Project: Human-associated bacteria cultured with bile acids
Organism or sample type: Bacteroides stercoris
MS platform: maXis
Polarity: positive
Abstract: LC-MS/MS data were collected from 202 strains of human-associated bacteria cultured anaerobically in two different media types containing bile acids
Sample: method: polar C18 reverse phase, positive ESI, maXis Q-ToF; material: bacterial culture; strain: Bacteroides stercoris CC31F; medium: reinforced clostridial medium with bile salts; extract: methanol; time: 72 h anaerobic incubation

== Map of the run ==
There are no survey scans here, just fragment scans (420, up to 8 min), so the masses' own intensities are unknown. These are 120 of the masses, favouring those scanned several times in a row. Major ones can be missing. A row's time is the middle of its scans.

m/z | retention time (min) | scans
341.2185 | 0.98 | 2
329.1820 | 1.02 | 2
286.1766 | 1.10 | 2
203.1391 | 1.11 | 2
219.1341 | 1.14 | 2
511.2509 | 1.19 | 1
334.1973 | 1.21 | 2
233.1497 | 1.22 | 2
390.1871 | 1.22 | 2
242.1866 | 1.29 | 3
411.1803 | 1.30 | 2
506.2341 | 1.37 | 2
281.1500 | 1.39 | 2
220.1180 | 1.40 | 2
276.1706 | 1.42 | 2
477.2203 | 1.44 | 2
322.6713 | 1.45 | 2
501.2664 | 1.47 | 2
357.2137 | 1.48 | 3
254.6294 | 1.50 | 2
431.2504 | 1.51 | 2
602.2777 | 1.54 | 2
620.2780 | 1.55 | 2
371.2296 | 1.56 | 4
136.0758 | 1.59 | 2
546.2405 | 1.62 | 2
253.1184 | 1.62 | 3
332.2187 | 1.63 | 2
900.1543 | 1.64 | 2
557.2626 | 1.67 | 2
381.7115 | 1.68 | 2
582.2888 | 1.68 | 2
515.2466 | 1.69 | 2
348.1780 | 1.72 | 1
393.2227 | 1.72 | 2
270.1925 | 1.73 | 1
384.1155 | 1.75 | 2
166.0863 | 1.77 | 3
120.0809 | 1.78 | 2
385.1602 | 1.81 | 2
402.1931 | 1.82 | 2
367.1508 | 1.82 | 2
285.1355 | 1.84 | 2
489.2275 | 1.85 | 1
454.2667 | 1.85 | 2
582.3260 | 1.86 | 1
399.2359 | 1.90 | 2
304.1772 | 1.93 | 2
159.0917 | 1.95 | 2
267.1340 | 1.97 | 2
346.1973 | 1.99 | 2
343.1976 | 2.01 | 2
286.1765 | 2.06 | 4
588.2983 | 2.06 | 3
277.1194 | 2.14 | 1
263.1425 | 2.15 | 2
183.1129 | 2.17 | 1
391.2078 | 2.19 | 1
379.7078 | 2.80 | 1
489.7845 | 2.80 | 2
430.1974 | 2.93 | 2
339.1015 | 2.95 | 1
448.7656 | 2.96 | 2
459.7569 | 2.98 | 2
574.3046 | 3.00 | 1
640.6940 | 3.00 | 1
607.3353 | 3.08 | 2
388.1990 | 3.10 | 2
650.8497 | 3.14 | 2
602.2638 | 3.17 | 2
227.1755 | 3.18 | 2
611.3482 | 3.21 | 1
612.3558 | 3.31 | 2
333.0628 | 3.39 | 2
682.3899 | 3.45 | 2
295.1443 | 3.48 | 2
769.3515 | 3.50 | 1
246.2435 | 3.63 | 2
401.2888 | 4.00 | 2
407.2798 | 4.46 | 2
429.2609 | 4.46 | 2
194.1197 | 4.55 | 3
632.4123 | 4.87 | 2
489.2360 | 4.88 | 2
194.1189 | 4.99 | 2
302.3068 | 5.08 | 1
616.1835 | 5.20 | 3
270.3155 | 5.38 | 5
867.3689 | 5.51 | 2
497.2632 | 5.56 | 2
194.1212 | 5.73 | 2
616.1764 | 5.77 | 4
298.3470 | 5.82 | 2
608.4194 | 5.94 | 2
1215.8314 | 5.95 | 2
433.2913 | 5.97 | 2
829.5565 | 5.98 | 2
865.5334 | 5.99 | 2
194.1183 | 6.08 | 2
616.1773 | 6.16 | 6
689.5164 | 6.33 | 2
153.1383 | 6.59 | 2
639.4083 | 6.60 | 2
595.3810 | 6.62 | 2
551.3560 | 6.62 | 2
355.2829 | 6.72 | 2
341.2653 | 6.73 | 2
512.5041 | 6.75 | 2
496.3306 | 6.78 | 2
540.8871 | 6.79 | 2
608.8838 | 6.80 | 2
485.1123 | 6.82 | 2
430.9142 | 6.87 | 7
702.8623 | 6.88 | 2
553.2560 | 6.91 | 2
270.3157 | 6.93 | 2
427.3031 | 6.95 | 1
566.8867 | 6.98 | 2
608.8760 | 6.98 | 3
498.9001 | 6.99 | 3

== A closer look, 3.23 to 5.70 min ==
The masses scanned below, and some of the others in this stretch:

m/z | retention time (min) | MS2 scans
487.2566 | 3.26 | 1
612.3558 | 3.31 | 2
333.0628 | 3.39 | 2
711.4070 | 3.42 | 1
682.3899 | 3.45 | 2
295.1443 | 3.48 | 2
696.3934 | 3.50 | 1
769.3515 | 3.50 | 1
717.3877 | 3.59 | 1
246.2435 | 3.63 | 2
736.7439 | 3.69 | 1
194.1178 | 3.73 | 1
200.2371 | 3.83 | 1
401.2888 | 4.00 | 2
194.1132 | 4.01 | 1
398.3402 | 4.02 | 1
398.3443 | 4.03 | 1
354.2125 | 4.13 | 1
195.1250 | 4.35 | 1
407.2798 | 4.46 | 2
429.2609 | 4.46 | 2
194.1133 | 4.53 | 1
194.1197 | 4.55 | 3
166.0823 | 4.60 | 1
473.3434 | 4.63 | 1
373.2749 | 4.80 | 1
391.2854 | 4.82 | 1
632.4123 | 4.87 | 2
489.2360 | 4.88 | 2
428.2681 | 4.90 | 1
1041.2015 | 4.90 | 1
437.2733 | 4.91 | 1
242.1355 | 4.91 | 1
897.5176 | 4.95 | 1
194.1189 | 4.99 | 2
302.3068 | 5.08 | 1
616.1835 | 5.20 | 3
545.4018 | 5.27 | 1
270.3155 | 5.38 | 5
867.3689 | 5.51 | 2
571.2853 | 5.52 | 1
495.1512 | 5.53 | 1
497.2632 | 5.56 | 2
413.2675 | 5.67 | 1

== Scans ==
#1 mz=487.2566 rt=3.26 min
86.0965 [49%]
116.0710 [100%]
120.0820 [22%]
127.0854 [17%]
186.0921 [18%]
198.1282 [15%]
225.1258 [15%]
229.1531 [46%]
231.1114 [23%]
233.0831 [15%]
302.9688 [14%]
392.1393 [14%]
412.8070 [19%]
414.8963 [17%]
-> Best ion formula, uncertain: C25H35N4O6+. This scan alone may not settle the call.
Peak formulas, by exact mass:
m/z 233.0831 C14H9N4+
m/z 231.1114 C13H15N2O2+
m/z 225.1258 C14H15N3+•
m/z 198.1282 C14H16N+
m/z 186.0921 C12H12NO+
m/z 116.0710 C5H10NO2+
m/z 86.0965 C5H12N+

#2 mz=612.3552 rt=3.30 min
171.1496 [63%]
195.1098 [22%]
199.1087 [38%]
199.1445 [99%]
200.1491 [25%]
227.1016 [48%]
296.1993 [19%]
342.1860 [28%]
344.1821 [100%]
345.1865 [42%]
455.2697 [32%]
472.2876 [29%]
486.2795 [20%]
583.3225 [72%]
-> Low-mass fragments fit 171.1496 C9H19N2O+.

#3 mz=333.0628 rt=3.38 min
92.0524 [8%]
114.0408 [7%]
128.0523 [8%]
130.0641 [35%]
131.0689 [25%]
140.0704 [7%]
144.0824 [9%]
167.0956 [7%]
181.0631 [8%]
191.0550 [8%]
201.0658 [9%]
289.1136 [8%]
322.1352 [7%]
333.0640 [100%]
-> The ion is C12H14N4NaO4S+. This ion alone may not settle the call.

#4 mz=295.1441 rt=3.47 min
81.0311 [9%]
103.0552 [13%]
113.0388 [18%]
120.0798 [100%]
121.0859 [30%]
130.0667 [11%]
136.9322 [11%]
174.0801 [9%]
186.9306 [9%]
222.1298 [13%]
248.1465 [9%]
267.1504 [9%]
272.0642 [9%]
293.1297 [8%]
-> Best ion formula, uncertain: C18H19N2O2+.
Peak formulas, by exact mass:
m/z 267.1504 C17H19N2O+ loss of CO
m/z 120.0798 C8H10N+
m/z 113.0388 C9H5+
m/z 103.0552 C8H7+

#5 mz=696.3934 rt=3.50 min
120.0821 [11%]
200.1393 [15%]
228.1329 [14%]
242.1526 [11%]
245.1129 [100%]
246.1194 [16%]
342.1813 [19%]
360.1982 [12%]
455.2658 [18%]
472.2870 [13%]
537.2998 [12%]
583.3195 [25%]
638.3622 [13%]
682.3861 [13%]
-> No confident match or formula.

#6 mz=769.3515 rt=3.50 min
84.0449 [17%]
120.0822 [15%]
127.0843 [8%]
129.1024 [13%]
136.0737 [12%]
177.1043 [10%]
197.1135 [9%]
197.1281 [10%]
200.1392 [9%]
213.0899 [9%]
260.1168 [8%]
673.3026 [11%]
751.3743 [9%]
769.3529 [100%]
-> C39H50N6NaO9+; most likely C39H50N6O9 as [M+Na]+. No structure assigned. This ion alone may not settle the call.
Peak formulas, by exact mass:
m/z 769.3529 precursor
m/z 200.1392 C9H18N3O2+
m/z 197.1281 C10H17N2O2+
m/z 136.0737 C6H11NNaO+
m/z 129.1024 C6H13N2O+
m/z 127.0843 C4H12N2NaO+
m/z 84.0449 C4H6NO+

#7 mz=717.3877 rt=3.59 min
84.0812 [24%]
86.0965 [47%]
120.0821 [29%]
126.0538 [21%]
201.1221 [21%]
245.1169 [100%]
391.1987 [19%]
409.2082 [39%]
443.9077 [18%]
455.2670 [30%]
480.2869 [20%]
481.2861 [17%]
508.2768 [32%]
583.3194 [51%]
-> Low-mass fragments fit 86.0965 C5H12N+, 84.0812 C5H10N+.

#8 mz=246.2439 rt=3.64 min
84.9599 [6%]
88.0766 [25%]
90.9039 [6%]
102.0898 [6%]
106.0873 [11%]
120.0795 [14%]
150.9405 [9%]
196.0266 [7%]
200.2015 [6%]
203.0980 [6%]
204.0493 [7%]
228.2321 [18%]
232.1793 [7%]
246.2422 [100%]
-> The ion is C14H32NO2+. This scan alone may not settle the call.

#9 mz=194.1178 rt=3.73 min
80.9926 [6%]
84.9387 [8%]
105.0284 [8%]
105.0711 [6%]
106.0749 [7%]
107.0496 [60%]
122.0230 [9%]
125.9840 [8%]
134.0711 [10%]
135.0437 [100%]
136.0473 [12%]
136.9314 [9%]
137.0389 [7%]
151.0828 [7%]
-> The ion is C11H16NO2+. This scan alone may not settle the call.
Peak formulas, by exact mass:
m/z 135.0437 C8H7O2+ loss of C3H9N
m/z 122.0230 C6H4NO2+ loss of C5H12
m/z 107.0496 C7H7O+ loss of C4H9NO

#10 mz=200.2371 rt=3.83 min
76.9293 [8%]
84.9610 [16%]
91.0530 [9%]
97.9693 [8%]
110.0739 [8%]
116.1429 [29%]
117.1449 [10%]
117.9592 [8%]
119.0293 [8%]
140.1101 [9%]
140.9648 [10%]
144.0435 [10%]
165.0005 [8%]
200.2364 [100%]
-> Best ion formula, uncertain: C13H30N+.

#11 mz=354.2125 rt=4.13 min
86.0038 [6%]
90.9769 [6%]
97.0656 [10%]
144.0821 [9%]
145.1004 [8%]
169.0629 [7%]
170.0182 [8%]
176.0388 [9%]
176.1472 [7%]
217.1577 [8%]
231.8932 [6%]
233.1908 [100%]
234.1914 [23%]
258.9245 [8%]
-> Low-mass fragments fit 145.1004 C11H13+, 97.0656 C6H9O+.

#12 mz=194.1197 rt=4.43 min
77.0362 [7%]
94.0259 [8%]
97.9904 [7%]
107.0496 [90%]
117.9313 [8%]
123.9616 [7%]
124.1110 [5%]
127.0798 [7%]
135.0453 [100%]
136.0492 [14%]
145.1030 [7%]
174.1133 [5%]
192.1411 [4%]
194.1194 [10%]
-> Neutral losses: C3H9N to 135.0453. Low-mass fragments fit 174.1133 C8H16NO3+, 107.0496 C7H7O+.

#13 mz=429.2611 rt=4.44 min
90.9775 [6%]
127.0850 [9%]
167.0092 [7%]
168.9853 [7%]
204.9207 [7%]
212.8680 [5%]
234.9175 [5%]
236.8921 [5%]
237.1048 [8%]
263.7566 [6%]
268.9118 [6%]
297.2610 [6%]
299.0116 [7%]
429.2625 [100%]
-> The ion is C24H38NaO5+. This scan alone may not settle the call.

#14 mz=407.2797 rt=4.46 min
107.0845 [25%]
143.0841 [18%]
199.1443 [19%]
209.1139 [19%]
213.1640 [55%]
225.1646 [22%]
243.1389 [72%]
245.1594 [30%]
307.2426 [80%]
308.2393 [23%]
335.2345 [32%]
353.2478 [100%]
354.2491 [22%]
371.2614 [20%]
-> The ion is C24H39O5+. This scan alone may not settle the call.

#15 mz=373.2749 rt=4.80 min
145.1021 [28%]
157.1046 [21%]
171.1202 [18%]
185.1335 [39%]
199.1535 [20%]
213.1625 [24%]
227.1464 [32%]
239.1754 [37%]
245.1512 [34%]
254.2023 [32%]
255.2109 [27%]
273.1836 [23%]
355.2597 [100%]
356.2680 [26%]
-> The ion is C24H37O3+.

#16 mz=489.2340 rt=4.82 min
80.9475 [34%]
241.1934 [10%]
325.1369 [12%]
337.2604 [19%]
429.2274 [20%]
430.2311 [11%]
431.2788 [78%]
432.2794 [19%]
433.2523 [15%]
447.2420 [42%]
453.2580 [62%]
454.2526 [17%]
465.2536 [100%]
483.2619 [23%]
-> Neutral losses: HCl to 453.2580.

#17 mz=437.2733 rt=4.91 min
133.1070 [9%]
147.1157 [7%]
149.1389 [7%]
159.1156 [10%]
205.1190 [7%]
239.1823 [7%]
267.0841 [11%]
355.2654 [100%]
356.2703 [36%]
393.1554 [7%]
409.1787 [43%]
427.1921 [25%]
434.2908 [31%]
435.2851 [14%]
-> Best ion formula, uncertain: C25H41O4S+. This scan alone may not settle the call.
Peak formulas, by exact mass:
m/z 355.2654 C21H39O2S+ loss of C4H2O2
m/z 239.1823 C15H27S+

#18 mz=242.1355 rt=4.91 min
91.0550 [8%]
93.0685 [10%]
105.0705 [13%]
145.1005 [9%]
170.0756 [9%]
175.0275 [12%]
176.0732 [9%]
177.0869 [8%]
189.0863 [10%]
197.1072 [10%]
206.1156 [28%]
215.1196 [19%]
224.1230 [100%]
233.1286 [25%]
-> Unknown.

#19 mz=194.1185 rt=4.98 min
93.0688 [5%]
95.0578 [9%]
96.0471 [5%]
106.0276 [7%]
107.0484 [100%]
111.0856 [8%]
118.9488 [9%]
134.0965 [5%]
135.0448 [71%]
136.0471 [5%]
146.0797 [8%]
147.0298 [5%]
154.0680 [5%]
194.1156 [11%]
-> The ion is C11H16NO2+. This scan alone may not settle the call.
Peak formulas, by exact mass:
m/z 194.1156 precursor
m/z 135.0448 C8H7O2+ loss of C3H9N
m/z 134.0965 C9H12N+ loss of C2H4O2
m/z 107.0484 C7H7O+ loss of C4H9NO
Ranked candidates for C11H16NO2 [M]+:
(4-carboxyphenyl)methyl-trimethylazanium, C[N+](C)(C)Cc1ccc(C(=O)O)cc1 24%
other 76%

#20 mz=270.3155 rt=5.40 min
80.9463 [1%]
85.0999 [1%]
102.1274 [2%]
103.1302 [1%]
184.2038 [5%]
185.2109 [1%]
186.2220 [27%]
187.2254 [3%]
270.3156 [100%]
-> The ion is C18H40N+. Likely class: Organonitrogen compounds. This scan alone may not settle the call.
Peak formulas, by exact mass:
m/z 270.3156 precursor
m/z 186.2220 C12H28N+ loss of C6H12
m/z 102.1274 C6H16N+

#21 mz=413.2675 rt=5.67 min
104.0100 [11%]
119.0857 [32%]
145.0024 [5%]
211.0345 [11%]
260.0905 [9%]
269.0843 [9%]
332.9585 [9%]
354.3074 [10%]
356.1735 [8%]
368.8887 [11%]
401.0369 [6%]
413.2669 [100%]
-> Best ion formula, uncertain: C24H38NaO4+. This scan alone may not settle the call.

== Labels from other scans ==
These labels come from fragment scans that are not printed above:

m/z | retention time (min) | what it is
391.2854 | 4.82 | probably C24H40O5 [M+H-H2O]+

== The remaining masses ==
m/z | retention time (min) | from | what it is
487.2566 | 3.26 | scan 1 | tentatively C25H35N4O6+
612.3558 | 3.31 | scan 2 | unknown
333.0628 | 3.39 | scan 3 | probably C12H14N4NaO4S+
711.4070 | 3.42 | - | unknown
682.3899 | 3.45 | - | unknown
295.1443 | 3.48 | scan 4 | tentatively C18H19N2O2+
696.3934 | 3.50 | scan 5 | unknown
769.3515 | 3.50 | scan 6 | probably C39H50N6O9 [M+Na]+
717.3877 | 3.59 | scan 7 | unknown
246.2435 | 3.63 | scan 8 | probably C14H32NO2+
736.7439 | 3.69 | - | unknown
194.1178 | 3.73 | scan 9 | probably C11H16NO2+
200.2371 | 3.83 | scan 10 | tentatively C13H30N+
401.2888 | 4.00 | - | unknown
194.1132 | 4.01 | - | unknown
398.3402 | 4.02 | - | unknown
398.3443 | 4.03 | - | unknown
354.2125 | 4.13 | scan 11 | unknown
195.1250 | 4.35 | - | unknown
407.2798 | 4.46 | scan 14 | probably C24H39O5+
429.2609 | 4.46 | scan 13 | probably C24H38NaO5+
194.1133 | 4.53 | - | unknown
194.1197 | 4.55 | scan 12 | unknown
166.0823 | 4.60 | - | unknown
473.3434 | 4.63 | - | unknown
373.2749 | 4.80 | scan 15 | probably C24H37O3+
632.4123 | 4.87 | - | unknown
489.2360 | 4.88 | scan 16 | unknown
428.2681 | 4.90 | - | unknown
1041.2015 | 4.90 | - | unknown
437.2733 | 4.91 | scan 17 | tentatively C25H41O4S+
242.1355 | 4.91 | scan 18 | unknown
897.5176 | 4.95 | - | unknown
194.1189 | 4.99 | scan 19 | probably C11H16NO2+
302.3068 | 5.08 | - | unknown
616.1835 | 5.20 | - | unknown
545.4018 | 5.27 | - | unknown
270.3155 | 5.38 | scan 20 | probably C18H40N+
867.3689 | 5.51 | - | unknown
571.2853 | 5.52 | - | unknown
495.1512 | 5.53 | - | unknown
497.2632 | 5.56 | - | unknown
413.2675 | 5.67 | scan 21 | tentatively C24H38NaO4+